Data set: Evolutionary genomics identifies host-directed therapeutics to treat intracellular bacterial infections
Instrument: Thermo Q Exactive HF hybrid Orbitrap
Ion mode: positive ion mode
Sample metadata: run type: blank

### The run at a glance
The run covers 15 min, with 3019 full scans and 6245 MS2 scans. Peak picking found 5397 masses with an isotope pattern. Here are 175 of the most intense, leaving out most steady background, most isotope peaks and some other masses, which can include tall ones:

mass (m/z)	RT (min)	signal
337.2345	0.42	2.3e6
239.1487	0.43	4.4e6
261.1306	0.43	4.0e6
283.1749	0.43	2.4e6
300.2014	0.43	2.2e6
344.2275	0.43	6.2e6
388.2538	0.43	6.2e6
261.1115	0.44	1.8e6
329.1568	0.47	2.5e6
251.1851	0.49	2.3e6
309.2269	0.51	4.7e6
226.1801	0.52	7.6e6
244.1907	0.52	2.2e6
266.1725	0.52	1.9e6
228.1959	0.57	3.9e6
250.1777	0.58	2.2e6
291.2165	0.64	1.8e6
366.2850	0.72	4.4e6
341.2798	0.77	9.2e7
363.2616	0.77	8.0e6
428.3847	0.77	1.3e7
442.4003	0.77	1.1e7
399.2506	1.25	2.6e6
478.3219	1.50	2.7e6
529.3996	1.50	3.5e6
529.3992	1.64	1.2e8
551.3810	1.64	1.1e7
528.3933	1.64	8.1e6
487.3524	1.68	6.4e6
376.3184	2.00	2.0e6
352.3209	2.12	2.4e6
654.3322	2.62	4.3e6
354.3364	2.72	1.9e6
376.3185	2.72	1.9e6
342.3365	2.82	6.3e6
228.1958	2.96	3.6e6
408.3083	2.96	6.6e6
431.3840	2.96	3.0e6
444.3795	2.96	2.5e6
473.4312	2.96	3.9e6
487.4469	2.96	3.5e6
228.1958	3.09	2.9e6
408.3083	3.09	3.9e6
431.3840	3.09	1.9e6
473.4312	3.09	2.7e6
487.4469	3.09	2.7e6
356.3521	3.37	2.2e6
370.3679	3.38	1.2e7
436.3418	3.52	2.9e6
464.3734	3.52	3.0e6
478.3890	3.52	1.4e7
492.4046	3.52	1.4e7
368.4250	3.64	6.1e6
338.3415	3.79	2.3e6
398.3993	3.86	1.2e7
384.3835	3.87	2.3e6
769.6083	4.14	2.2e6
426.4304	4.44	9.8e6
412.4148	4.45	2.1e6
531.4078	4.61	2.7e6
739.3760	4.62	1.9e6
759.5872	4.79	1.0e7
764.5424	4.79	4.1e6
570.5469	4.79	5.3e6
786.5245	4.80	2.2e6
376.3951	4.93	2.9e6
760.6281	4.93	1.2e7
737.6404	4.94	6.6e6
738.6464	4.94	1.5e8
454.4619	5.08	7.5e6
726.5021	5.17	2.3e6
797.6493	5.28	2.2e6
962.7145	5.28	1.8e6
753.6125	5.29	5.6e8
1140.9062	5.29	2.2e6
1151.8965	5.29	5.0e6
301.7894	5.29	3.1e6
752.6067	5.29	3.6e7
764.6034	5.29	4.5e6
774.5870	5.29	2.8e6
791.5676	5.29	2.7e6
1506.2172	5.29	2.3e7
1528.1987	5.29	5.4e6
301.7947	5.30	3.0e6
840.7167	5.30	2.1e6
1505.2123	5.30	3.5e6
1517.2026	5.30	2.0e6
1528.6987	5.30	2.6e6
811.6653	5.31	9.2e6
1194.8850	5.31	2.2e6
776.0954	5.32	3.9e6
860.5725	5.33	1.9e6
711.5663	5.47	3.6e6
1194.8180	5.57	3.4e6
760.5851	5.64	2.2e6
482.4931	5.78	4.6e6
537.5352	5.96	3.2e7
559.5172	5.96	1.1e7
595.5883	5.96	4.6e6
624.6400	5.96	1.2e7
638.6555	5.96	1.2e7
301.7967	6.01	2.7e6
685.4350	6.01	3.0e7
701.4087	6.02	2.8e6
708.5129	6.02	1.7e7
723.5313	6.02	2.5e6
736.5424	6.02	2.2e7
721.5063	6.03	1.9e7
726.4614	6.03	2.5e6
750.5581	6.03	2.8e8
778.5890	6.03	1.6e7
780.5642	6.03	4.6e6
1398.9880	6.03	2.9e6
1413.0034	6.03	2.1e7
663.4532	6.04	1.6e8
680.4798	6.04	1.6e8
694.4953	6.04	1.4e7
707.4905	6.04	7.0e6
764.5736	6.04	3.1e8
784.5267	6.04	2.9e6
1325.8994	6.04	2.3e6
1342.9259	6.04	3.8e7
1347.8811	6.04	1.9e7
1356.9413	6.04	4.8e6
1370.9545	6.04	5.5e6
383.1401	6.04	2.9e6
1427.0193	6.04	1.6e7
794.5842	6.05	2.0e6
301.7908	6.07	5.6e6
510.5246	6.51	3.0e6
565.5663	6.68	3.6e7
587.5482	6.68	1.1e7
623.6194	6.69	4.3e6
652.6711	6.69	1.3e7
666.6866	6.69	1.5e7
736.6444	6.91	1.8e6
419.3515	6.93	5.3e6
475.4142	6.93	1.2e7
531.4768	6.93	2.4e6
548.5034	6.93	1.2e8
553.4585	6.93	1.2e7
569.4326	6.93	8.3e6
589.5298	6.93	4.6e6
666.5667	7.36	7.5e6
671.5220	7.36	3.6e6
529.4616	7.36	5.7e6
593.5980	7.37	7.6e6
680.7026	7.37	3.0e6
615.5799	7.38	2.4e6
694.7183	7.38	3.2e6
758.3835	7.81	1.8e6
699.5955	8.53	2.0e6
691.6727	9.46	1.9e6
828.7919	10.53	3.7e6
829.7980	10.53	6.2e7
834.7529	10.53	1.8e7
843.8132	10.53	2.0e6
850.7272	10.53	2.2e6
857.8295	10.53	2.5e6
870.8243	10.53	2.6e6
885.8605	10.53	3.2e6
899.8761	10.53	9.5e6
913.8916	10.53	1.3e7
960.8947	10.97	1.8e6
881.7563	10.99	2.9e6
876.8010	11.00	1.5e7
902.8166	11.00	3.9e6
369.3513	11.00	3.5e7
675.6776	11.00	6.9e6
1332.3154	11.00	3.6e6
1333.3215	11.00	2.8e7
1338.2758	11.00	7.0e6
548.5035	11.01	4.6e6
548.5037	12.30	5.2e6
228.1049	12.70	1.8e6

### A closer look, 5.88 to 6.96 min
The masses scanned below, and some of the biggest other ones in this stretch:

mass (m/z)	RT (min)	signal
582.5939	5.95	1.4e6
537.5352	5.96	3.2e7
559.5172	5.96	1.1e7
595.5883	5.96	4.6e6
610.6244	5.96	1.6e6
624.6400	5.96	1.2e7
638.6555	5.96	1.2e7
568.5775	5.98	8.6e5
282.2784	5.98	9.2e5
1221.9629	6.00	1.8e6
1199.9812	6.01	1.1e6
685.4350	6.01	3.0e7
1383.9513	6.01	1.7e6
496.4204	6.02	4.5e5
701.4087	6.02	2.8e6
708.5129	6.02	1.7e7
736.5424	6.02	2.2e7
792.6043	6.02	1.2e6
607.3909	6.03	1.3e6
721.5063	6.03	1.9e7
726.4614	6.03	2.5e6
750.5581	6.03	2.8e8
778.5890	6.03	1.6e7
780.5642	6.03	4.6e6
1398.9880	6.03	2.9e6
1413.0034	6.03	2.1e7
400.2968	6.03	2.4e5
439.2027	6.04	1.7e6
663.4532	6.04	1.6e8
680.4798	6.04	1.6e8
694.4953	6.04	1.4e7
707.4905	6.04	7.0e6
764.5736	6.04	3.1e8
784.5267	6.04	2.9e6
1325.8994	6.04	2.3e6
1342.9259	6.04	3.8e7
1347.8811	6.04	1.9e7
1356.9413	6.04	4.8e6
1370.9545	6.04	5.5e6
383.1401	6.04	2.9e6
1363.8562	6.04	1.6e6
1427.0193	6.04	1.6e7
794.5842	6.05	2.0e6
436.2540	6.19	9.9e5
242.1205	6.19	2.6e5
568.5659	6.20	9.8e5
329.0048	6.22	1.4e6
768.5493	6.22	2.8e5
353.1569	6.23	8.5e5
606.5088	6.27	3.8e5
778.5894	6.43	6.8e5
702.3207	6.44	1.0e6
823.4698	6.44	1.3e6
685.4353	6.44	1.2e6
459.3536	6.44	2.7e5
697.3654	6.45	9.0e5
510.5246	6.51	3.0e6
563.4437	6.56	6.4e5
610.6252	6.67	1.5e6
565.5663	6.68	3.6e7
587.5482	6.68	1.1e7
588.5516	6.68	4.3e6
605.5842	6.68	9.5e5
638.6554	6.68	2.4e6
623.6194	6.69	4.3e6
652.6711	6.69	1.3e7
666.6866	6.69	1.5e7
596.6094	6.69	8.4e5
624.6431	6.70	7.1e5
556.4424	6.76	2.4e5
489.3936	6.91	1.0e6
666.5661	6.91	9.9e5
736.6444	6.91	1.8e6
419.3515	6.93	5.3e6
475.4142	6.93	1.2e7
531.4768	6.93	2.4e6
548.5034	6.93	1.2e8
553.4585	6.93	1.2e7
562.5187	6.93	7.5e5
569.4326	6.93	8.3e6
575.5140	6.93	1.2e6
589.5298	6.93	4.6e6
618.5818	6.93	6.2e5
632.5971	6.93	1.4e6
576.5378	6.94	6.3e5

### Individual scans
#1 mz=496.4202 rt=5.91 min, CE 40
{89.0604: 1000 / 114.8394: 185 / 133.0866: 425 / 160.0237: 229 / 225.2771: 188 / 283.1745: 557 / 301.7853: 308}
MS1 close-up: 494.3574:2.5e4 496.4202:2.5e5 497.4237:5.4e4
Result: Ion formula probably C26H58NO7+. The call may need more than this one scan.

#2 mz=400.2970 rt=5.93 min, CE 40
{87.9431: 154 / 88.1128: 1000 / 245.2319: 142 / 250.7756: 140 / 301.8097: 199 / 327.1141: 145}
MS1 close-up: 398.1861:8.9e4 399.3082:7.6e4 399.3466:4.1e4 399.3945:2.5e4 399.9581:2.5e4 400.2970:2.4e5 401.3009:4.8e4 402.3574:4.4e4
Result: By mass alone: 88.1128 C5H14N+. Tentative formulas, best first: C22H43NO3P+, score 0.12.

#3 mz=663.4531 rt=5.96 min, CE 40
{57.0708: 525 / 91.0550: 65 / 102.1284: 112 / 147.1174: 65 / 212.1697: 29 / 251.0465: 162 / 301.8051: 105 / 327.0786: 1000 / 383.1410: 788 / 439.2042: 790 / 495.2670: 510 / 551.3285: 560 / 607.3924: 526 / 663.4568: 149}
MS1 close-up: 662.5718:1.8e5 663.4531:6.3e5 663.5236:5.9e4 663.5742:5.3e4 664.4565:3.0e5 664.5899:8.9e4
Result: By mass alone: 147.1174 C11H15+, 102.1284 C6H16N+, 91.0550 C7H7+, 57.0708 C4H9+. Tentative formulas, best first: C44H59N2O3+, score 0.18.

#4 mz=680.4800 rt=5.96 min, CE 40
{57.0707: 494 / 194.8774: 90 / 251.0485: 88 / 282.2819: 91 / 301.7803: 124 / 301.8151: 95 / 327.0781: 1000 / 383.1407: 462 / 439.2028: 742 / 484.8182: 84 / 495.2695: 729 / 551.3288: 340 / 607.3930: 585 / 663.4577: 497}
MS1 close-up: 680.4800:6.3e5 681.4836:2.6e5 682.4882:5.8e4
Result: Ion formula probably C42H67NO4P+. This scan alone may not settle the call.

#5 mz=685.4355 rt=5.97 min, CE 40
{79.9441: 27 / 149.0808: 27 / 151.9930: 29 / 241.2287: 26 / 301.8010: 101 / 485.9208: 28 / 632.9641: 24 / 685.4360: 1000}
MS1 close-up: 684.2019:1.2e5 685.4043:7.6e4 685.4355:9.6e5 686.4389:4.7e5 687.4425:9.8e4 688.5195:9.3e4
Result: Elutes with scan 4, and the two masses fit one molecule, C42H63O4P, as [M+NH4]+ there and [M+Na]+ here. The ion is then C42H63NaO4P+.

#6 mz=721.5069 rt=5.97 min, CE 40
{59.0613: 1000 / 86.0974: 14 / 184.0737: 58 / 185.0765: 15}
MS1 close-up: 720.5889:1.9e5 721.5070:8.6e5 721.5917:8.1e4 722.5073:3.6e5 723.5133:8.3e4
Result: Ion formula probably C44H70N2O4P+. Another ion of the same compound would help confirm this. Confidence 0.79.
Peak formulas, by exact mass: 59.0613 = C2H7N2+; 184.0737 = C5H15NO4P+

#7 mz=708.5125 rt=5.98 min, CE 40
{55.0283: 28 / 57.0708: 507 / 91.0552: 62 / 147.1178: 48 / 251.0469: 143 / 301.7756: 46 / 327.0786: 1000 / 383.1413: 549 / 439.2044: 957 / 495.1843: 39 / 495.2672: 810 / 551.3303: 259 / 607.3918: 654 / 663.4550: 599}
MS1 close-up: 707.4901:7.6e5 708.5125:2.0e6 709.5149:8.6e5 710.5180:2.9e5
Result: By mass alone: 91.0552 C7H7+, 57.0708 C4H9+.

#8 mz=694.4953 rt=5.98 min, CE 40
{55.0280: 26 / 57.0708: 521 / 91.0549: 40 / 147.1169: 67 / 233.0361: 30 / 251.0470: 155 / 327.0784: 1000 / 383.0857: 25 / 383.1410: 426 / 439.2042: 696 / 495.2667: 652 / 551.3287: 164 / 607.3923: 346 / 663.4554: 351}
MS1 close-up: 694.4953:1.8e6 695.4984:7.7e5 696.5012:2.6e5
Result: Mass differences fit CH5N to 663.4554. By mass alone: 57.0708 C4H9+.

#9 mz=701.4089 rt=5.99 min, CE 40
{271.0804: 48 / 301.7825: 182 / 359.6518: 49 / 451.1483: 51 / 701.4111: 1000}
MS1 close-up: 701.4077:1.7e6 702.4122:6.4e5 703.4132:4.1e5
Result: Comes out with scan 4, and together they fit one molecule, C42H63O4P, as [M+NH4]+ there and [M+K]+ here. So this ion is probably C42H63KO4P+.

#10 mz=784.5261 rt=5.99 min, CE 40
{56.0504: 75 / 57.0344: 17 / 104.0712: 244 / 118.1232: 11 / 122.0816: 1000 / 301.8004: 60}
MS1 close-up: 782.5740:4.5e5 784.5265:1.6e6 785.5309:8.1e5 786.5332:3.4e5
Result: By mass alone: 122.0816 C4H12NO3+, 104.0712 C4H10NO2+, 56.0504 C3H6N+.

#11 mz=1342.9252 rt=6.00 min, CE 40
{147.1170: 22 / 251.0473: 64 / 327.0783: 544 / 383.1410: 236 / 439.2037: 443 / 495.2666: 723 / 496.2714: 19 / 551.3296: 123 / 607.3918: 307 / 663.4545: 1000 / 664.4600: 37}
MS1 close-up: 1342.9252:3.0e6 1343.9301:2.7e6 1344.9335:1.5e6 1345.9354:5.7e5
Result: Comes out with scan 4, and together they fit one molecule, C42H63O4P, as [M+NH4]+ there and [2M+NH4]+ here. That would make the ion C84H130NO8P2+.
Peak formulas, by exact mass: 251.0473 = C12H12O4P+; 327.0783 = C11H21O7P2+; 383.1410 = C15H29O7P2+; 439.2037 = C19H37O7P2+; 495.2666 = C23H45O7P2+

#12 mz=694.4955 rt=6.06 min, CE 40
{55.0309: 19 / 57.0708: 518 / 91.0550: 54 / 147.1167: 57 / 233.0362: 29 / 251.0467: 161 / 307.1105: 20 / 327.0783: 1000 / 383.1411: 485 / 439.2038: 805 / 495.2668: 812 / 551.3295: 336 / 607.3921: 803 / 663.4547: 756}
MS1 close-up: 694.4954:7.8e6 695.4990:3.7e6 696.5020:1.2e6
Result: By mass alone: 91.0550 C7H7+, 57.0708 C4H9+.

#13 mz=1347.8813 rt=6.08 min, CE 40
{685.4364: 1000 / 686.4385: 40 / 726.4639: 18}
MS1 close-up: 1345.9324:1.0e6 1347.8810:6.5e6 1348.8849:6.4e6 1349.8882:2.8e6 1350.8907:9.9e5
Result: Comes out with scan 4, and together they fit one molecule, C42H63O4P, as [M+NH4]+ there and [2M+Na]+ here. The ion is then C84H126NaO8P2+.

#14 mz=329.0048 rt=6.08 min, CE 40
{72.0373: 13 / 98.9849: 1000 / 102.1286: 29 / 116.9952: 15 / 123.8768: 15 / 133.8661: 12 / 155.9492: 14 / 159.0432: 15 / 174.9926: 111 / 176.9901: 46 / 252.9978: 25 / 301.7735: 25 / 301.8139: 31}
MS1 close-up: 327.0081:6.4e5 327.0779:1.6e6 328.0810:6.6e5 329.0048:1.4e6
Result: Ion formula probably C9H19Cl3O4P+. The selected precursor is its M+2 isotope peak.

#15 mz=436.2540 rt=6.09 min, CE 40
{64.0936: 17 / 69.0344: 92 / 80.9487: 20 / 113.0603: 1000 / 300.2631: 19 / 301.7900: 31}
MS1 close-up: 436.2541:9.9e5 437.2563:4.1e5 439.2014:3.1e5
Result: C20H38NO9+; most likely C20H34O9 as [M+NH4]+. No structure assigned. Confidence 0.87. Class: Carboxylic acids and derivatives.
Peak formulas, by exact mass: 69.0344 = C4H5O+; 113.0603 = C6H9O2+
Possible structures for C20H34O9 [M+NH4]+ (probability): C=C(C)C(=O)OCCOCCOCCOCCOCCOCCOC(=O)C(=C)C: 0.57; other: 0.43

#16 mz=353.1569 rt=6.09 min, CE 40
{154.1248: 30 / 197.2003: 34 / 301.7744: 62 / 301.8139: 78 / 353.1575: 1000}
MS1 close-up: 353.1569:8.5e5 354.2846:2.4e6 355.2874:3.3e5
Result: Ion formula C16H26NaO7+; adduct and structure open. Another ion of the same compound would help confirm this.

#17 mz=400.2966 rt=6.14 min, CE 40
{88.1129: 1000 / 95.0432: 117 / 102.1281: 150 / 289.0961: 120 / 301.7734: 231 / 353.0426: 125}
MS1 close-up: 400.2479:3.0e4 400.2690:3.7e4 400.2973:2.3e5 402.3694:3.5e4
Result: By mass alone: 102.1281 C6H16N+, 88.1129 C5H14N+.

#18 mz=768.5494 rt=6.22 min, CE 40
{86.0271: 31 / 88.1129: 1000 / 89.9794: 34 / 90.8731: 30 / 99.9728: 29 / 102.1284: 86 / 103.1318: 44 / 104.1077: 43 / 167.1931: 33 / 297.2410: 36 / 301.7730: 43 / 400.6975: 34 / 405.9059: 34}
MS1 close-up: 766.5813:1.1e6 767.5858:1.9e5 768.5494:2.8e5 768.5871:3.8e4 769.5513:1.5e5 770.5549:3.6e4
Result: By mass alone: 102.1284 C6H16N+, 88.1129 C5H14N+.

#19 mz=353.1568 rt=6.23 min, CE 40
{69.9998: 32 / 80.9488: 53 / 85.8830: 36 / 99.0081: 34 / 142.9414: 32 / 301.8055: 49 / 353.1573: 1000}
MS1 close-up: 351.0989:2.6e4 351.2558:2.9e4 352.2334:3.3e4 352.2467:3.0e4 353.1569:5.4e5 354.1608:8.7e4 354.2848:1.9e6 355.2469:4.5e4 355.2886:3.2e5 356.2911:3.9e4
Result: Ion formula probably C16H26NaO7+. Another ion of the same compound would help confirm this.

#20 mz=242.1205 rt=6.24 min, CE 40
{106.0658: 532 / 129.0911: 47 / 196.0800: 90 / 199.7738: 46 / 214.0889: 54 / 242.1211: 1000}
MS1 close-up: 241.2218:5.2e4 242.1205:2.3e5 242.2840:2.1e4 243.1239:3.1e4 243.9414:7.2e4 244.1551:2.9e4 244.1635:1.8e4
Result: Ion formula probably C12H20NO2S+. The call may need more than this one scan. Confidence 0.68.
Peak formulas, by exact mass: 106.0658 = C7H8N+ loss of C5H12O2S; 129.0911 = C7H13O2+ loss of C5H7NS; 196.0800 = C10H14NOS+ loss of C2H6O; 242.1211 = precursor

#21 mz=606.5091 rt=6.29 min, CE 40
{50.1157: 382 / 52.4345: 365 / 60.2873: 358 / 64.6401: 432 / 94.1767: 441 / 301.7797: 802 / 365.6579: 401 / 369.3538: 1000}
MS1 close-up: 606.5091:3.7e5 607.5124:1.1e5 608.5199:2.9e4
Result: Ion formula probably C35H69NNaO5+. Another ion of the same compound would help confirm this. Much of the strong signal is not assigned to this ion.

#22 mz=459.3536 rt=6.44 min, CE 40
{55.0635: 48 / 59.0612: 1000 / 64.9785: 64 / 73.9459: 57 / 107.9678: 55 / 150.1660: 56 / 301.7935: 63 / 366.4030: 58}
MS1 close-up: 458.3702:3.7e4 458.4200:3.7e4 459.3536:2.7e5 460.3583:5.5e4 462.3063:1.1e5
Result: By mass alone: 59.0612 C2H7N2+. Tentative formulas, best first: C23H47N4O5+, score 0.12.

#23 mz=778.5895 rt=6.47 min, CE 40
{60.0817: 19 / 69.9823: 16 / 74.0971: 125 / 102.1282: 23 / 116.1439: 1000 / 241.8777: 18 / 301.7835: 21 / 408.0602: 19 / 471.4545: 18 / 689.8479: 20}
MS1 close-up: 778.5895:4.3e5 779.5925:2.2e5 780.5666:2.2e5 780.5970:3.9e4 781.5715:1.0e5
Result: By mass alone: 116.1439 C7H18N+, 74.0971 C4H12N+.

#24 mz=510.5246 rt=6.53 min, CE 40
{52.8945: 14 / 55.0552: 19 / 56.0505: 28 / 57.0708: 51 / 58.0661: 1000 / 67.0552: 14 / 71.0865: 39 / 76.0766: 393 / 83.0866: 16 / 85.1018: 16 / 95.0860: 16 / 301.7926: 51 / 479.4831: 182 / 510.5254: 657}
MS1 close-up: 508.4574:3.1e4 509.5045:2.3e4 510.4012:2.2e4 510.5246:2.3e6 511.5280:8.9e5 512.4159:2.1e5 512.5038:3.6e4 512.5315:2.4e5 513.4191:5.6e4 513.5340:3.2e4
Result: C33H68NO2+; most likely C33H67NO2 as [M+H]+. No structure assigned. Confidence 0.99. Class: Fatty Acyls.
Peak formulas, by exact mass: 57.0708 = C4H9+; 58.0661 = C3H8N+; 76.0766 = C3H10NO+; 510.5254 = precursor

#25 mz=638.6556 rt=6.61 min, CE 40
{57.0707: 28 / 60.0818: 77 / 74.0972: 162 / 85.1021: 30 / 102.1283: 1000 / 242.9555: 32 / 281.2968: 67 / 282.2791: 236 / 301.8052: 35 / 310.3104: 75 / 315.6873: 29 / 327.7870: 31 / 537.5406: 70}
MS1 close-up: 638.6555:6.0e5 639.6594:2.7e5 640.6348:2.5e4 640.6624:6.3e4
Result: By mass alone: 102.1283 C6H16N+, 74.0972 C4H12N+. Tentative formulas, best first: C40H84N3O2+, score 0.47.

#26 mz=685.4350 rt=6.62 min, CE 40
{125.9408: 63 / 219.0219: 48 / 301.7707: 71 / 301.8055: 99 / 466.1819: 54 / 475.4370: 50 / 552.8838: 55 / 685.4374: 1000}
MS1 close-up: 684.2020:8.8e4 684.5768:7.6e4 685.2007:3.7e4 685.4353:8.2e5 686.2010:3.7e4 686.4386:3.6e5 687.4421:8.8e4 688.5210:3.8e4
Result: Ion formula C42H63NaO4P+; adduct and structure open. Another ion of the same compound would help confirm this.

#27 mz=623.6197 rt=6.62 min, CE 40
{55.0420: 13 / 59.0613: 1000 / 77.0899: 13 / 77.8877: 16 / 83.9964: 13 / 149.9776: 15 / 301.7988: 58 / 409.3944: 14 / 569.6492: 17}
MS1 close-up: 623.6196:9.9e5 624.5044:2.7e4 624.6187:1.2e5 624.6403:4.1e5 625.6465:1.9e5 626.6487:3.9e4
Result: By mass alone: 59.0613 C2H7N2+. Tentative formulas, best first: C38H79N4O2+, score 0.11.

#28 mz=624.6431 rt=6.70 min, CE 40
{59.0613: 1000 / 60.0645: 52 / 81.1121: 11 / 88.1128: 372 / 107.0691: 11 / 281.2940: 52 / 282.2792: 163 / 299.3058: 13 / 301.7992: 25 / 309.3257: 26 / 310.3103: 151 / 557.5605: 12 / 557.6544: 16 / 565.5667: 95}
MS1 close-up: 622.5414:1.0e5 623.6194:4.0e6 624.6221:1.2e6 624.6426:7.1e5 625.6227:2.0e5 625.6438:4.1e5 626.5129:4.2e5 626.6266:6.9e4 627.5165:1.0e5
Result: By mass alone: 88.1128 C5H14N+, 59.0613 C2H7N2+. The spectrum may be mixed.

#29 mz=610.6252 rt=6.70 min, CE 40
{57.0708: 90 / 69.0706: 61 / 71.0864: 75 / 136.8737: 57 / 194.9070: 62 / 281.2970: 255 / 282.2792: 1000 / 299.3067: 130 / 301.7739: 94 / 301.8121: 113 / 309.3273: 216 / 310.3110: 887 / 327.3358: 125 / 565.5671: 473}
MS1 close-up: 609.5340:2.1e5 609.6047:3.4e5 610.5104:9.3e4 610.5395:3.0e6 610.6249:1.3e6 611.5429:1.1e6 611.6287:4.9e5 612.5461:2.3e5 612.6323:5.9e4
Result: By mass alone: 71.0864 C5H11+, 69.0706 C5H9+, 57.0708 C4H9+. The spectrum may be mixed.

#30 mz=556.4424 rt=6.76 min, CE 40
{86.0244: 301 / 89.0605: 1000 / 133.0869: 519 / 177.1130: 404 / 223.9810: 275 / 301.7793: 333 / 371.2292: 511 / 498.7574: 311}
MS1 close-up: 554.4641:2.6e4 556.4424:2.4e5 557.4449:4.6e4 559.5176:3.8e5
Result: Ion formula C28H62NO9+; adduct and structure open. Confidence 1.00. Class: Organooxygen compounds.
Peak formulas, by exact mass: 89.0605 = C4H9O2+; 133.0869 = C6H13O3+; 177.1130 = C8H17O4+; 371.2292 = C16H35O9+ loss of C12H27N

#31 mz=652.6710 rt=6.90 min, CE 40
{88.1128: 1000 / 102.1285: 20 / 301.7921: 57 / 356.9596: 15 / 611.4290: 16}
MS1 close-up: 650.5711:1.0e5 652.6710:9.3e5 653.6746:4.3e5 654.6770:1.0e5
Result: By mass alone: 88.1128 C5H14N+. Tentative formulas, best first: C41H86N3O2+, score 0.36.

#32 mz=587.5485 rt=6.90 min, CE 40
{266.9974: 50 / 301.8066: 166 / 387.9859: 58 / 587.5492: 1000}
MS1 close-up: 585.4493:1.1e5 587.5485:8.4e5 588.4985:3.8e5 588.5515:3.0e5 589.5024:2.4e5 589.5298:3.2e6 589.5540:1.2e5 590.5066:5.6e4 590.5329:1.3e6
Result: Ion formula C36H72N2NaO2+; adduct and structure open. Another ion of the same compound would help confirm this.

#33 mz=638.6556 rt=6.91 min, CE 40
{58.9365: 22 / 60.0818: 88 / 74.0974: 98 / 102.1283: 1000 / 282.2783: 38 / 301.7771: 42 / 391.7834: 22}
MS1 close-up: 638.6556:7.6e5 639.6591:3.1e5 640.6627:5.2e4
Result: By mass alone: 102.1283 C6H16N+, 74.0974 C4H12N+. Tentative formulas, best first: C40H84N3O2+, score 0.32.

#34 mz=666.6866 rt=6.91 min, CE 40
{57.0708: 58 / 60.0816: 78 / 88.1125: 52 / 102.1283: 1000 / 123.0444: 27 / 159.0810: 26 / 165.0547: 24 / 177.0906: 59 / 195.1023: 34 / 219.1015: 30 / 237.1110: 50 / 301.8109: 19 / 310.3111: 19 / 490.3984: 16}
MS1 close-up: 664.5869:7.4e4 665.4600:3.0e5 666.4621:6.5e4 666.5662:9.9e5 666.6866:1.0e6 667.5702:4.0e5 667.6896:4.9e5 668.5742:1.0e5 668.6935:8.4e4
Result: By mass alone: 102.1283 C6H16N+, 88.1125 C5H14N+, 60.0816 C3H10N+. Tentative formulas, best first: C42H88N3O2+, score 0.13. The spectrum may be mixed.

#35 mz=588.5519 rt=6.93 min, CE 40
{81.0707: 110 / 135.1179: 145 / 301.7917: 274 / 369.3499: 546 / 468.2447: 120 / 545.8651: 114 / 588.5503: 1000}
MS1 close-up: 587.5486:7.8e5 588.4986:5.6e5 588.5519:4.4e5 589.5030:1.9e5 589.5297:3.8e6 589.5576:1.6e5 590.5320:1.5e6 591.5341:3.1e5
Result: By mass alone: 135.1179 C10H15+, 81.0707 C6H9+. The spectrum may be mixed.

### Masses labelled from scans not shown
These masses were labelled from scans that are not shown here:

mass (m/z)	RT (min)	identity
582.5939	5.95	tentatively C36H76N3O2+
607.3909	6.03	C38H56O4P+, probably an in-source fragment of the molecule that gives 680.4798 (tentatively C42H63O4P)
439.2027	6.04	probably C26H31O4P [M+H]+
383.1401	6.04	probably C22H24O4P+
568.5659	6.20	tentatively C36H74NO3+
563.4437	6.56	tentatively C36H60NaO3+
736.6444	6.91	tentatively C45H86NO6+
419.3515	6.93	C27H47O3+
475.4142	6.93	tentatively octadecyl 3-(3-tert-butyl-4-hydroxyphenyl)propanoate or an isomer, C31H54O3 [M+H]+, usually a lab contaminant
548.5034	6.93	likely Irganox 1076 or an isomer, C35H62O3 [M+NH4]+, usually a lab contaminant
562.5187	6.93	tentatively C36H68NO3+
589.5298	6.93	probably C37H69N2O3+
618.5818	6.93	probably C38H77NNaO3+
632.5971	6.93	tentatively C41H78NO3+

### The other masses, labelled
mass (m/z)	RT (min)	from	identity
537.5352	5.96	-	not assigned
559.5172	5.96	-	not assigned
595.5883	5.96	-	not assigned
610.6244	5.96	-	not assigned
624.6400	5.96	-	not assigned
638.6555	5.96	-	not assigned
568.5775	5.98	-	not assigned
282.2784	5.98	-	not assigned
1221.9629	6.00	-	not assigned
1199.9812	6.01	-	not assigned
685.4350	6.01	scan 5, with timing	probably [M+Na]+ of the molecule that gives 680.4798 (tentatively C42H63O4P)
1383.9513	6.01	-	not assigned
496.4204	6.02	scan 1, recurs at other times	tentatively C26H58NO7+ (perhaps background, or a peak's tail)
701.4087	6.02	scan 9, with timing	probably [M+K]+ of the molecule that gives 680.4798 (tentatively C42H63O4P)
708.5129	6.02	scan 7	not assigned
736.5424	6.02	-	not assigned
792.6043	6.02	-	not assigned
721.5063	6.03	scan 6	tentatively C44H70N2O4P+
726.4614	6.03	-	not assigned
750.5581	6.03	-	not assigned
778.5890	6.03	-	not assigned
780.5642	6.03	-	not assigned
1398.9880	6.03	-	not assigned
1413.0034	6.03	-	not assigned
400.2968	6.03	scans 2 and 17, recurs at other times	not assigned (perhaps background, or a peak's tail)
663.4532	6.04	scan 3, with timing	probably [M+H]+ of the molecule that gives 680.4798 (tentatively C42H63O4P)
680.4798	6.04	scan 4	tentatively C42H67NO4P+, which with 663.4532, 685.4350, 701.4087, 1325.8994, 1347.8811, 1342.9259, 1363.8562 and 607.3909 fits [M+NH4]+ of C42H63O4P
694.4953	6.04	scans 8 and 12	not assigned
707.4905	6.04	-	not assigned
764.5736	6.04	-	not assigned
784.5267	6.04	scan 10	not assigned
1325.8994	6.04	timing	probably [2M+H]+ of the molecule that gives 680.4798 (tentatively C42H63O4P)
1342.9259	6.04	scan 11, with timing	probably [2M+NH4]+ of the molecule that gives 680.4798 (tentatively C42H63O4P)
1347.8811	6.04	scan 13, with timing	probably [2M+Na]+ of the molecule that gives 680.4798 (tentatively C42H63O4P)
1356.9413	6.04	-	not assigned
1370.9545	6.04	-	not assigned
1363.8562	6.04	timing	probably [2M+K]+ of the molecule that gives 680.4798 (tentatively C42H63O4P)
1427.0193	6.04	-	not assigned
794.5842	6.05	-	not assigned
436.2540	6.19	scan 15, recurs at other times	probably C20H34O9 [M+NH4]+ (perhaps background, or a peak's tail)
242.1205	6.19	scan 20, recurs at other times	tentatively C12H20NO2S+ (perhaps background, or a peak's tail)
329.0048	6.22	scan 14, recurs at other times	perhaps an isotope peak of C9H19Cl3O4P+ (perhaps background, or a peak's tail)
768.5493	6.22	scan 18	not assigned
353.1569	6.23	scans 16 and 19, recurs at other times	probably C16H26NaO7+ (perhaps background, or a peak's tail)
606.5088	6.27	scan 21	tentatively C35H69NNaO5+ (the spectrum may be mixed)
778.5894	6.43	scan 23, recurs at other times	not assigned (perhaps background, or a peak's tail)
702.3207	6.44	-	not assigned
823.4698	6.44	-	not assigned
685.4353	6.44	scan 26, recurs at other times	probably C42H63NaO4P+ (perhaps background, or a peak's tail)
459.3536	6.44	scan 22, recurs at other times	not assigned (perhaps background, or a peak's tail)
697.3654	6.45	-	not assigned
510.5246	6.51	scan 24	probably C33H67NO2 [M+H]+
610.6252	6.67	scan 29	not assigned
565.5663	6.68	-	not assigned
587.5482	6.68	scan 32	probably C36H72N2NaO2+
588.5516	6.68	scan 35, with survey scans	probably an isotope peak of 587.5482
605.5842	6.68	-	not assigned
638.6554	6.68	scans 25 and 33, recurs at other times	not assigned (perhaps background, or a peak's tail)
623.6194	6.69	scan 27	not assigned
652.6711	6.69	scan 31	not assigned
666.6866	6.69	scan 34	not assigned
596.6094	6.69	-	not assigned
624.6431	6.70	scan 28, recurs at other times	not assigned (perhaps background, or a peak's tail)
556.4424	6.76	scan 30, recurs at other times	C28H62NO9+ (perhaps background, or a peak's tail)
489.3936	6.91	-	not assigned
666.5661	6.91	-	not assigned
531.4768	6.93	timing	probably [M+H]+ of the molecule that gives 548.5034 (likely Irganox 1076 or an isomer), usually a lab contaminant
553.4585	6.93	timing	probably [M+Na]+ of the molecule that gives 548.5034 (likely Irganox 1076 or an isomer), usually a lab contaminant
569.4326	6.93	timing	probably [M+K]+ of the molecule that gives 548.5034 (likely Irganox 1076 or an isomer), usually a lab contaminant
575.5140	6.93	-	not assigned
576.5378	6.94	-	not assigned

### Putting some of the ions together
- At 6.04 min, 9 masses probably come from one molecule, C42H63O4P: 680.4798 [M+NH4]+, 663.4532 [M+H]+, 685.4350 [M+Na]+, 701.4087 [M+K]+, 1325.8994 [2M+H]+, 1347.8811 [2M+Na]+, 1342.9259 [2M+NH4]+, 1363.8562 [2M+K]+ and 607.3909 fragment.
- At 6.93 min, 4 masses probably come from one molecule, likely Irganox 1076 or an isomer (C35H62O3), usually a lab contaminant: 548.5034 [M+NH4]+, 531.4768 [M+H]+, 553.4585 [M+Na]+ and 569.4326 [M+K]+.